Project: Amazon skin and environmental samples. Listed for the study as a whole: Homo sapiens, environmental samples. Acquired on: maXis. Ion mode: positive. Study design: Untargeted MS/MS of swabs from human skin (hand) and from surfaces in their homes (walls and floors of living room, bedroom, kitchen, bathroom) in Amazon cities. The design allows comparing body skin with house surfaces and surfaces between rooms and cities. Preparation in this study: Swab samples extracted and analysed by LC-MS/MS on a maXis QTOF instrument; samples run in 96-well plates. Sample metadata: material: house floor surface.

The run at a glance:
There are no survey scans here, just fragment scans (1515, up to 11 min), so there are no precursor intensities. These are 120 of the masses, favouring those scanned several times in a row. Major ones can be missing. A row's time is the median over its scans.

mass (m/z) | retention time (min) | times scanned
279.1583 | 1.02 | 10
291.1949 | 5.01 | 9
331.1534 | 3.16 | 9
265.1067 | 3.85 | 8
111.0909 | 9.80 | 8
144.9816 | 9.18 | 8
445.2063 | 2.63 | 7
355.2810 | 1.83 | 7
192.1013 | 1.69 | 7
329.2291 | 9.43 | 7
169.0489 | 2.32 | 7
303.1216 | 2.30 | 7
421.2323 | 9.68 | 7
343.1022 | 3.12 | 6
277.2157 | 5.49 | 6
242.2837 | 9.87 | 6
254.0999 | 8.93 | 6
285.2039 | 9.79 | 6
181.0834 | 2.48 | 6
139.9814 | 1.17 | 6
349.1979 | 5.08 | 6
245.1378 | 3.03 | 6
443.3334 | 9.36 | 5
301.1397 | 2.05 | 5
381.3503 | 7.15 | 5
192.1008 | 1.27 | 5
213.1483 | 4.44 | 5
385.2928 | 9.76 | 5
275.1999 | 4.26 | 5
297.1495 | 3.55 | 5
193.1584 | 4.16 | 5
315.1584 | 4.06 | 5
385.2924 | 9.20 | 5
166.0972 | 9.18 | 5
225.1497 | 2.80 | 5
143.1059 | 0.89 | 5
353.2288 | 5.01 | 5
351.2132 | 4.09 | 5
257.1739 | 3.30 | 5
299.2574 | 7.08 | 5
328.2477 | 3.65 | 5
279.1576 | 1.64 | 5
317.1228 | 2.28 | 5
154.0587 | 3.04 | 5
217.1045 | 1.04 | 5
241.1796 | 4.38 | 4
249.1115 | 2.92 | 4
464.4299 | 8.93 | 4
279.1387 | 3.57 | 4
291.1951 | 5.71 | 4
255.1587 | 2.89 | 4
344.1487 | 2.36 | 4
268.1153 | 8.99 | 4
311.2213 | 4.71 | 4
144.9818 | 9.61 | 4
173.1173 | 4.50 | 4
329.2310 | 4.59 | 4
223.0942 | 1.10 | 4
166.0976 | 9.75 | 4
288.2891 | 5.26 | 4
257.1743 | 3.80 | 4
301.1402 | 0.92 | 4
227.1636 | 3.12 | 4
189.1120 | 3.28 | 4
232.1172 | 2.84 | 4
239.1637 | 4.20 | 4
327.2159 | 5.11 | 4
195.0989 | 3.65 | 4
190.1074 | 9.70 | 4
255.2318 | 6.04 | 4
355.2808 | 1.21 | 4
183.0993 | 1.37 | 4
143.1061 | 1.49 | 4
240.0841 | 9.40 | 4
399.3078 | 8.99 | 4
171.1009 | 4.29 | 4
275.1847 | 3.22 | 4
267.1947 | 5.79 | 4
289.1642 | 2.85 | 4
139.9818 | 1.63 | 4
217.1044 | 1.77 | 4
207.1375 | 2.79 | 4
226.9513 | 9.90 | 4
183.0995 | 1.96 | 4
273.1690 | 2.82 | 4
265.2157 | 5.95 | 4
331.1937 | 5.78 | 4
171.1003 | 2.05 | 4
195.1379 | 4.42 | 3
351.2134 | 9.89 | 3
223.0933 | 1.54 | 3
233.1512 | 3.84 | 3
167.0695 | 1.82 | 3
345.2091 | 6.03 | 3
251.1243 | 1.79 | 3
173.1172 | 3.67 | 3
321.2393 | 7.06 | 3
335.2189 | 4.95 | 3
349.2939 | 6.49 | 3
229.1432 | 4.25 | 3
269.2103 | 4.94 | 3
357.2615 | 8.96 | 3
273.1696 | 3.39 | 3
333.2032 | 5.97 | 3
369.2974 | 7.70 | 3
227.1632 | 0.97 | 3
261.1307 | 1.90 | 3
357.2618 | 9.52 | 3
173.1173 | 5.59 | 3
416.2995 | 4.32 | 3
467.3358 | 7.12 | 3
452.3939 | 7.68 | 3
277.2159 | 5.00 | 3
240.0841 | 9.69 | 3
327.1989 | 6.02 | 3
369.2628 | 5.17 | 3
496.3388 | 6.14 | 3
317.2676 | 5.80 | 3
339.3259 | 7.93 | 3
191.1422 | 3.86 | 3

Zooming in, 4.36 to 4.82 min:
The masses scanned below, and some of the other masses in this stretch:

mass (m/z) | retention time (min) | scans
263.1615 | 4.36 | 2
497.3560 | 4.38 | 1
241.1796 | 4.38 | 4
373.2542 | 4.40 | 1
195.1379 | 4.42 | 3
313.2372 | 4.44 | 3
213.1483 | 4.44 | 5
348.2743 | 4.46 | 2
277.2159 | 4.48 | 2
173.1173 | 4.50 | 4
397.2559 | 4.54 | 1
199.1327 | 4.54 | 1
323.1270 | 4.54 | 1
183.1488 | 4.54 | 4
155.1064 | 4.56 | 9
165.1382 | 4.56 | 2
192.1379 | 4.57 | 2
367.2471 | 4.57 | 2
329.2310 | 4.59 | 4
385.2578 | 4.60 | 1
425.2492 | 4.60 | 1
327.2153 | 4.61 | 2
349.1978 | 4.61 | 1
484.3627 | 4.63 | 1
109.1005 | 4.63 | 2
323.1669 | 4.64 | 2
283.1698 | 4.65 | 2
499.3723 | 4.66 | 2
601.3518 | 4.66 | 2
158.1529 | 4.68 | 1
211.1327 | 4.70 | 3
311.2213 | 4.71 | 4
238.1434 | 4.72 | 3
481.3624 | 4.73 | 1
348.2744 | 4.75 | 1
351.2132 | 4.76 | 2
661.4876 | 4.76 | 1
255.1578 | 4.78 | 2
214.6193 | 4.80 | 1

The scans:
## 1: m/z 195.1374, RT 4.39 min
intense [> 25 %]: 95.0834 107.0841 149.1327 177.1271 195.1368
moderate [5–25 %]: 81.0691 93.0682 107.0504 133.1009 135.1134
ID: The ion is C12H19O2+. A better scan would help confirm this.

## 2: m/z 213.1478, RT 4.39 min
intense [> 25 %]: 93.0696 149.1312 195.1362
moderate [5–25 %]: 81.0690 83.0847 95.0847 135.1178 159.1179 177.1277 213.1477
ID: Likely formula C12H20O3 ([M+H]+, ion C12H21O3+).

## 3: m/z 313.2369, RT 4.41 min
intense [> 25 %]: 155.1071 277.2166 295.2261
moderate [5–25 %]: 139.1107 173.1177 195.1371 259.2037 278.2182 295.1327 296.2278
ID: The ion is C18H33O4+. A better scan would help confirm this. Confidence 0.91.
Fragment ions: 139.1107 C9H15O+; 155.1071 C9H15O2+; 173.1177 C9H17O3+; 195.1371 C12H19O2+; 277.2166 C18H29O2+; 295.2261 C18H31O3+

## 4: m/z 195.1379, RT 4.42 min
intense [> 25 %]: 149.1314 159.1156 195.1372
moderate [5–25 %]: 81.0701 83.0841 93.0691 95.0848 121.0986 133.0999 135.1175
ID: Appears at about the same time as scan 2, and the two masses fit one molecule, C12H20O3, as [M+H]+ there and [M+H-H2O]+ here. So this ion is probably C12H19O2+.

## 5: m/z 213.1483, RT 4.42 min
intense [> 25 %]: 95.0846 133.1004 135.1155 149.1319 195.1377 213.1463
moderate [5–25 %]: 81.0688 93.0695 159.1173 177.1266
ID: The ion is C12H21O3+. Confidence 1.00.
Fragment ions: 81.0688 C6H9+; 93.0695 C7H9+; 95.0846 C7H11+; 133.1004 C10H13+; 149.1319 C11H17+; 159.1173 C12H15+; 177.1266 C12H17O+; 195.1377 C12H19O2+; 213.1463 C12H21O3+ (precursor)

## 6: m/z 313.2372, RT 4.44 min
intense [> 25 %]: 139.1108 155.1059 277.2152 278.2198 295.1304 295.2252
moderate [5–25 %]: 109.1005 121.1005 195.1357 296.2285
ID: Likely formula C18H32O4 ([M+H]+, ion C18H33O4+). Confidence 0.79.
Fragment ions: 109.1005 C8H13+; 121.1005 C9H13+; 139.1108 C9H15O+; 155.1059 C9H15O2+; 277.2152 C18H29O2+; 295.2252 C18H31O3+

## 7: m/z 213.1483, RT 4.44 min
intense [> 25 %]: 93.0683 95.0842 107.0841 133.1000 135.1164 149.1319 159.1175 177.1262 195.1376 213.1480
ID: Likely formula C12H20O3 ([M+H]+, ion C12H21O3+). Confidence 0.81.
Fragment ions: 135.1164 C10H15+; 149.1319 C11H17+; 159.1175 C12H15+; 195.1376 C12H19O2+; 213.1480 C12H21O3+ (precursor)
Chance of each structure: 17% Dodecanedioic acid, O=C(O)CCCCCCCCCCC(=O)O as [M+H-H2O]+; 5% oxacyclotridecane-2,9-dione, O=C1CCCCCCC(=O)OCCCC1 as [M+H]+; 78% something else

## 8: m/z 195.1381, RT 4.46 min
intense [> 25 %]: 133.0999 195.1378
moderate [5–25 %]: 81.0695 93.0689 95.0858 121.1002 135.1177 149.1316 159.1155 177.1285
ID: Appears at about the same time as scan 2, and the two masses fit one molecule, C12H20O3, as [M+H]+ there and [M+H-H2O]+ here. So this ion is probably C12H19O2+.

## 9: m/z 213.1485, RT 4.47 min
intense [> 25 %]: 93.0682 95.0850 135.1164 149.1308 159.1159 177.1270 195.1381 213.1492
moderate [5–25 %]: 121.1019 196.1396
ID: Likely formula C12H20O3 ([M+H]+, ion C12H21O3+). Confidence 0.80.
Fragment ions: 95.0850 C7H11+; 121.1019 C9H13+; 135.1164 C10H15+; 159.1159 C12H15+; 177.1270 C12H17O+; 195.1381 C12H19O2+; 213.1492 C12H21O3+ (precursor)
Chance of each structure: 17% Dodecanedioic acid, O=C(O)CCCCCCCCCCC(=O)O as [M+H-H2O]+; 5% oxacyclotridecane-2,9-dione, O=C1CCCCCCC(=O)OCCCC1 as [M+H]+; 78% something else

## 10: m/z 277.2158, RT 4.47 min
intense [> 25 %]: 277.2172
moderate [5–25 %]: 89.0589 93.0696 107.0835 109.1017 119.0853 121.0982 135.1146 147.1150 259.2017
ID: The ion is C18H29O2+.

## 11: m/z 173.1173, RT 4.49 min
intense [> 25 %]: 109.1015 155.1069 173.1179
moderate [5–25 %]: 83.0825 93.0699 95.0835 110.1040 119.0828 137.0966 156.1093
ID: Likely formula C9H16O3 ([M+H]+, ion C9H17O3+). A better scan would help confirm this. Confidence 0.90.
Fragment ions: 93.0699 C7H9+; 109.1015 C8H13+; 137.0966 C9H13O+; 155.1069 C9H15O2+; 173.1179 C9H17O3+ (precursor)
Chance of each structure for C9H16O3 [M+H]+: 9% 5-(1-hydroxyethyl)-3-propyloxolan-2-one, CCCC1CC(C(C)O)OC1=O; 8% 8-oxo-nonanoic acid, CC(=O)CCCCCCC(=O)O; 7% 5-(2-hydroxyethyl)-3,3,5-trimethyloxolan-2-one, CC1(CCO)CC(C)(C)C(=O)O1; 76% something else

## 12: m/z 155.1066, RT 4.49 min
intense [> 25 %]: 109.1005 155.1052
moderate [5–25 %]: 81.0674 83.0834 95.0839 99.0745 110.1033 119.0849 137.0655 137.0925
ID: Likely formula C9H14O2 ([M+H]+, ion C9H15O2+). Confidence 0.78.
Fragment ions: 109.1005 C8H13+; 119.0849 C9H11+; 155.1052 C9H15O2+ (precursor)

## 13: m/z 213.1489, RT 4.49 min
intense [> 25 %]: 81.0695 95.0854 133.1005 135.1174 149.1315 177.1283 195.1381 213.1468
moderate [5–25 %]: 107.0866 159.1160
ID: The ion is C12H21O3+. Confidence 0.99.
Fragment ions: 81.0695 C6H9+; 95.0854 C7H11+; 107.0866 C8H11+; 133.1005 C10H13+; 135.1174 C10H15+; 149.1315 C11H17+; 159.1160 C12H15+; 177.1283 C12H17O+; 195.1381 C12H19O2+; 213.1468 C12H21O3+ (precursor)

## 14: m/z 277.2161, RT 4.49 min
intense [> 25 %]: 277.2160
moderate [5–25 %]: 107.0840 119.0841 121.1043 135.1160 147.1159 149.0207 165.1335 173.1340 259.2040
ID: Best ion formula, uncertain: C18H29O2+. A better scan would help confirm this.

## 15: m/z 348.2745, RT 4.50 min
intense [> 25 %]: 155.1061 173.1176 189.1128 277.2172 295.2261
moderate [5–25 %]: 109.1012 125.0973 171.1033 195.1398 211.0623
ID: Likely formula C18H34O5 ([M+NH4]+, ion C18H38NO5+). Confidence 0.79.
Fragment ions: 109.1012 C8H13+; 155.1061 C9H15O2+; 173.1176 C9H17O3+; 189.1128 C9H17O4+; 277.2172 C18H29O2+; 295.2261 C18H31O3+

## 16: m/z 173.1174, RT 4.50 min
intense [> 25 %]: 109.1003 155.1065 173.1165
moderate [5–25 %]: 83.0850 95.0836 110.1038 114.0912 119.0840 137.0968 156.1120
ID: Likely formula C9H16O3 ([M+H]+, ion C9H17O3+). A better scan would help confirm this. Confidence 0.83.
Fragment ions: 83.0850 C6H11+; 109.1003 C8H13+; 137.0968 C9H13O+; 155.1065 C9H15O2+; 173.1165 C9H17O3+ (precursor)

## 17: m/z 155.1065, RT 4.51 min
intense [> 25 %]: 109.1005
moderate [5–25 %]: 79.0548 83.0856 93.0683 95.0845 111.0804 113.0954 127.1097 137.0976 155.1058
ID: Likely formula C9H14O2 ([M+H]+, ion C9H15O2+). Confidence 0.91.
Fragment ions: 79.0548 C6H7+; 83.0856 C6H11+; 109.1005 C8H13+; 111.0804 C7H11O+; 113.0954 C7H13O+; 155.1058 C9H15O2+ (precursor)
Chance of each structure for C9H14O2 [M+H]+: 24% 2-nonen-4-olide, CCCCCC1C=CC(=O)O1; 5% 2-butan-2-yl-2,3-dihydropyran-6-one, CCC(C)C1CC=CC(=O)O1; 3% 2-butyl-3-methyl-2H-furan-5-one, CCCCC1OC(=O)C=C1C; 68% something else

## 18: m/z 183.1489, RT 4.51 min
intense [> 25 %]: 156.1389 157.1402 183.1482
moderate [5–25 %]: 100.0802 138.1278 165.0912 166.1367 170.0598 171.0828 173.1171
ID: Likely formula C10H18N2O ([M+H]+, ion C10H19N2O+). Confidence 0.83.
Fragment ions: 138.1278 C9H16N+; 156.1389 C9H18NO+; 183.1482 C10H19N2O+ (precursor)

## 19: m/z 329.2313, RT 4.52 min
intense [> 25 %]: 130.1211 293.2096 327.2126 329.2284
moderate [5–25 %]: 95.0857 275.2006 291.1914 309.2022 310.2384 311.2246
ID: Losses from the precursor: 2 H2O to 293.2096, 3 H2O to 275.2006. Small ions: 95.0857 C7H11+.

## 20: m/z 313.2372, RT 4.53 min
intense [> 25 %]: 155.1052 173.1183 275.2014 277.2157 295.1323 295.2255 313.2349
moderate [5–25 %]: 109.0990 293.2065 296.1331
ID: The ion is C18H33O4+.

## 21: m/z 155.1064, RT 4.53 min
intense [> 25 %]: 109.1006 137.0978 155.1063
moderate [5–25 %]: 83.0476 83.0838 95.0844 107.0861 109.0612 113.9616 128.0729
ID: The ion is C9H15O2+.

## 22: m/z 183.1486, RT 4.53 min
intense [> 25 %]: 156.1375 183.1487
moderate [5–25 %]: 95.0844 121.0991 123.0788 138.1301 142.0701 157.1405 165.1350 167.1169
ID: Best ion formula, uncertain: C10H19N2O+. Confidence 0.57.
Fragment ions: 156.1375 C9H18NO+; 167.1169 C9H15N2O+; 183.1487 C10H19N2O+ (precursor)

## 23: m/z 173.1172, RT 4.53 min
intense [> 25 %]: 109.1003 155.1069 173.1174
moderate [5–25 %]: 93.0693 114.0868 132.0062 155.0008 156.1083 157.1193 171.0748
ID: Likely formula C9H16O3 ([M+H]+, ion C9H17O3+). Confidence 0.89.
Fragment ions: 93.0693 C7H9+; 109.1003 C8H13+; 155.1069 C9H15O2+; 173.1174 C9H17O3+ (precursor)
Chance of each structure for C9H16O3 [M+H]+: 7% FA 9:1+1O, O=CCCCCCCCC(=O)O; 4% 5-hydroxy-3,4,6-trimethyloxepan-2-one, CC1COC(=O)C(C)C(C)C1O; 89% something else

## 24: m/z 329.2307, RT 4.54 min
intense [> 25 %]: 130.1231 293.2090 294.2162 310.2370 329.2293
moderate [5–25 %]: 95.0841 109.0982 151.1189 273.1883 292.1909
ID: Losses from the precursor: 2 H2O to 293.2090. Small ions: 130.1231 C7H16NO+.

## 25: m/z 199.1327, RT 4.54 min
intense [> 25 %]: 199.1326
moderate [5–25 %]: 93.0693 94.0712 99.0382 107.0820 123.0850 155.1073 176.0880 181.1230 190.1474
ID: Best ion formula, uncertain: C11H19O3+.

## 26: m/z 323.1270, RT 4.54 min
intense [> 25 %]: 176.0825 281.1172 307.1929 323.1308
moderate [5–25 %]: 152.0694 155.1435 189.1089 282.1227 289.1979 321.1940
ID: Losses from the precursor: C2H2O to 281.1172. Small ions: 155.1435 C10H19O+.

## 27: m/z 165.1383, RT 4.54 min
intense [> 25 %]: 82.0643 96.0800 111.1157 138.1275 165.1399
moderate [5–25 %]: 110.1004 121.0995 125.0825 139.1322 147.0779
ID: Likely formula C10H16N2 ([M+H]+, ion C10H17N2+). A better scan would help confirm this. Confidence 0.84.
Fragment ions: 82.0643 C5H8N+; 96.0800 C6H10N+; 138.1275 C9H16N+; 165.1399 C10H17N2+ (precursor)
Chance of each structure for C10H16N2 [M+H]+: 8% C1=C(C2=NCCCC2)CCCN1; 6% 1-azabicyclo[4.3.1]decane-8-carbonitrile, N#CC1CC2CCCCN(C1)C2; 4% decanedinitrile, N#CCCCCCCCCC#N; 82% something else

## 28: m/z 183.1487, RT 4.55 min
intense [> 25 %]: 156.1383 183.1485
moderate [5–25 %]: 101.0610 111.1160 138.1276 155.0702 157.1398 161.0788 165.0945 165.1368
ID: Likely formula C10H18N2O ([M+H]+, ion C10H19N2O+). A better scan would help confirm this. Confidence 0.83.
Fragment ions: 111.1160 C8H15+; 138.1276 C9H16N+; 156.1383 C9H18NO+; 183.1485 C10H19N2O+ (precursor)

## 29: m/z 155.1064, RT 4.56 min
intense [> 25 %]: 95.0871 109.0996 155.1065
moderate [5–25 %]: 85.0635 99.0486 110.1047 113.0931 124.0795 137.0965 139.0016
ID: The ion is C9H15O2+. A better scan would help confirm this.

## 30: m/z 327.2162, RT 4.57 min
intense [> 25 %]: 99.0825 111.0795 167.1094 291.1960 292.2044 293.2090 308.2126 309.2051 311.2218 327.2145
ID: Best ion formula, uncertain: C18H31O5+. Some main peaks are unassigned, so the spectrum may be mixed.

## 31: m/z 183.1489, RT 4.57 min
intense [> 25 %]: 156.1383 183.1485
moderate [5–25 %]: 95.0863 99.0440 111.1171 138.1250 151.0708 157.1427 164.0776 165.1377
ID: Likely formula C10H18N2O ([M+H]+, ion C10H19N2O+). Confidence 0.91.
Fragment ions: 95.0863 C7H11+; 111.1171 C8H15+; 156.1383 C9H18NO+; 165.1377 C10H17N2+; 183.1485 C10H19N2O+ (precursor)

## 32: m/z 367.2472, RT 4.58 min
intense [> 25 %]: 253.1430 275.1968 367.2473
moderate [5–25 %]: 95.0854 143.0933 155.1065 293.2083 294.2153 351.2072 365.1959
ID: Small ions: 95.0854 C7H11+.

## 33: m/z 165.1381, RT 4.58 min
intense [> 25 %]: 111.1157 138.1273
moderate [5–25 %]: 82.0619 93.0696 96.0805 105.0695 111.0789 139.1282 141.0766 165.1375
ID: The ion is C10H17N2+. A better scan would help confirm this.

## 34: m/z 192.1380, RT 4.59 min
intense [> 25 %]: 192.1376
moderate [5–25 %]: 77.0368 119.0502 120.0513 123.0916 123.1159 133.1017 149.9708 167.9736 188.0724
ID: Best ion formula, uncertain: C12H18NO+.

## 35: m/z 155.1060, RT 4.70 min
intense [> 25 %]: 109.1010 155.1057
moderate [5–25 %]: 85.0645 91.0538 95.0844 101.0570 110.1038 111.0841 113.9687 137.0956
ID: Likely formula C9H14O2 ([M+H]+, ion C9H15O2+). Confidence 0.91. Likely class: Lactones. A better scan would help confirm this.
Fragment ions: 85.0645 C5H9O+; 91.0538 C7H7+; 109.1010 C8H13+; 137.0956 C9H13O+; 155.1057 C9H15O2+ (precursor)
Chance of each structure for C9H14O2 [M+H]+: 30% Octahydrocoumarin, trans-(-)-, O=C1CCC2CCCCC2O1; 16% 5-pent-1-enyloxolan-2-one, CCCC=CC1CCC(=O)O1; 4% 5-(3-methylbut-1-enyl)oxolan-2-one, CC(C)C=CC1CCC(=O)O1; 3% 5-(2,2-dimethylcyclopropyl)oxolan-2-one, CC1(C)CC1C1CCC(=O)O1; 47% something else

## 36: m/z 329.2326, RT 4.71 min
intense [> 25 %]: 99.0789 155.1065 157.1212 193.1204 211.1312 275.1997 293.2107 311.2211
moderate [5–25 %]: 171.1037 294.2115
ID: The ion is C18H33O5+. A better scan would help confirm this.

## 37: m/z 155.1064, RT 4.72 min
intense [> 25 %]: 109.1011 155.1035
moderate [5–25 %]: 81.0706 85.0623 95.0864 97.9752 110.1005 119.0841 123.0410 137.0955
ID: Likely formula C9H14O2 ([M+H]+, ion C9H15O2+). Confidence 0.92. Likely class: Lactones. A better scan would help confirm this.
Fragment ions: 81.0706 C6H9+; 95.0864 C7H11+; 109.1011 C8H13+; 137.0955 C9H13O+
Chance of each structure for C9H14O2 [M+H]+: 30% Octahydrocoumarin, trans-(-)-, O=C1CCC2CCCCC2O1; 16% 5-pent-1-enyloxolan-2-one, CCCC=CC1CCC(=O)O1; 4% 5-(3-methylbut-1-enyl)oxolan-2-one, CC(C)C=CC1CCC(=O)O1; 3% 5-(2,2-dimethylcyclopropyl)oxolan-2-one, CC1(C)CC1C1CCC(=O)O1; 47% something else

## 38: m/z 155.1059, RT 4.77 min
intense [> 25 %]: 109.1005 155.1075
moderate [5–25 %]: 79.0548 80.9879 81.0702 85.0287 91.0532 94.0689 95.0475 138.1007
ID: Best ion formula, uncertain: C9H15O2+. Confidence 0.74.
Fragment ions: 79.0548 C6H7+; 81.0702 C6H9+; 85.0287 C4H5O2+; 91.0532 C7H7+; 109.1005 C8H13+; 155.1075 C9H15O2+ (precursor)

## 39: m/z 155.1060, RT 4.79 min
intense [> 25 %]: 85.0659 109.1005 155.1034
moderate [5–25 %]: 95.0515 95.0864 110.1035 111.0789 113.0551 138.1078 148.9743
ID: Losses from the precursor: CH2O2 to 109.1005. Small ions: 109.1005 C8H13+, 95.0864 C7H11+.

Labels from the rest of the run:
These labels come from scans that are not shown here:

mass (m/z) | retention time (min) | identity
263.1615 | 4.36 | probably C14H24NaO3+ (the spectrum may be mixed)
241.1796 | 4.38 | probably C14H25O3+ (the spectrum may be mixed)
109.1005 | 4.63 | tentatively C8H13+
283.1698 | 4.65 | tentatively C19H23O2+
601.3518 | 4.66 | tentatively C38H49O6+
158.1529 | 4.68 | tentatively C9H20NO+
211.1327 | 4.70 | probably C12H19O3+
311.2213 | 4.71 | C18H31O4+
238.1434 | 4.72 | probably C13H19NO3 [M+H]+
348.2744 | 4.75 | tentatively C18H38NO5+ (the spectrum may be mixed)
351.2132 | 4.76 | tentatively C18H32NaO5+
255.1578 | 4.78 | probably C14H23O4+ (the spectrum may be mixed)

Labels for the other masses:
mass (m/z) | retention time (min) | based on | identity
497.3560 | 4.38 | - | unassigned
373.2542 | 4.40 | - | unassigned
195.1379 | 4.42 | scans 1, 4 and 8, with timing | probably [M+H-H2O]+ of the molecule that gives 213.1483 (C12H20O3)
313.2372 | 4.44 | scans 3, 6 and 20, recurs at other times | probably C18H32O4 [M+H]+ (perhaps background, or a peak's tail)
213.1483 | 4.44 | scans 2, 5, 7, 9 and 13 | probably C12H20O3 [M+H]+
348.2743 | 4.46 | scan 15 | probably C18H34O5 [M+NH4]+
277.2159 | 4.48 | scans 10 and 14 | probably C18H29O2+
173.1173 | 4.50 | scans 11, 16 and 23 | probably C9H16O3 [M+H]+
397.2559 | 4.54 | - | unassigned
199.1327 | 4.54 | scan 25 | tentatively C11H19O3+
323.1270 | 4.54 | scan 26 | unassigned
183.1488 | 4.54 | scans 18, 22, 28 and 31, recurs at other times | probably C10H18N2O [M+H]+ (perhaps background, or a peak's tail)
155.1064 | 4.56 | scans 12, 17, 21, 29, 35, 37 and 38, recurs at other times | probably C9H14O2 [M+H]+ (perhaps background, or a peak's tail)
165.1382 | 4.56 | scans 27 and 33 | probably C10H16N2 [M+H]+
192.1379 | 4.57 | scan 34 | tentatively C12H18NO+
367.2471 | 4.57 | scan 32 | unassigned
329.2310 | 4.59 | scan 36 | probably C18H33O5+
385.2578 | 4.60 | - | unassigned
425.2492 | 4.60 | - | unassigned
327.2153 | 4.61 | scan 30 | tentatively C18H31O5+ (the spectrum may be mixed)
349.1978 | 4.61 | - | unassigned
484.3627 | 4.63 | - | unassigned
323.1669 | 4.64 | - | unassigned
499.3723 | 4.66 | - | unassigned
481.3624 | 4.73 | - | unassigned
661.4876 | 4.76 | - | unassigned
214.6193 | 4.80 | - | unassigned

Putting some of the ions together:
- At 4.44 min, 2 masses probably come from one molecule, C12H20O3: 213.1483 [M+H]+ and 195.1379 [M+H-H2O]+.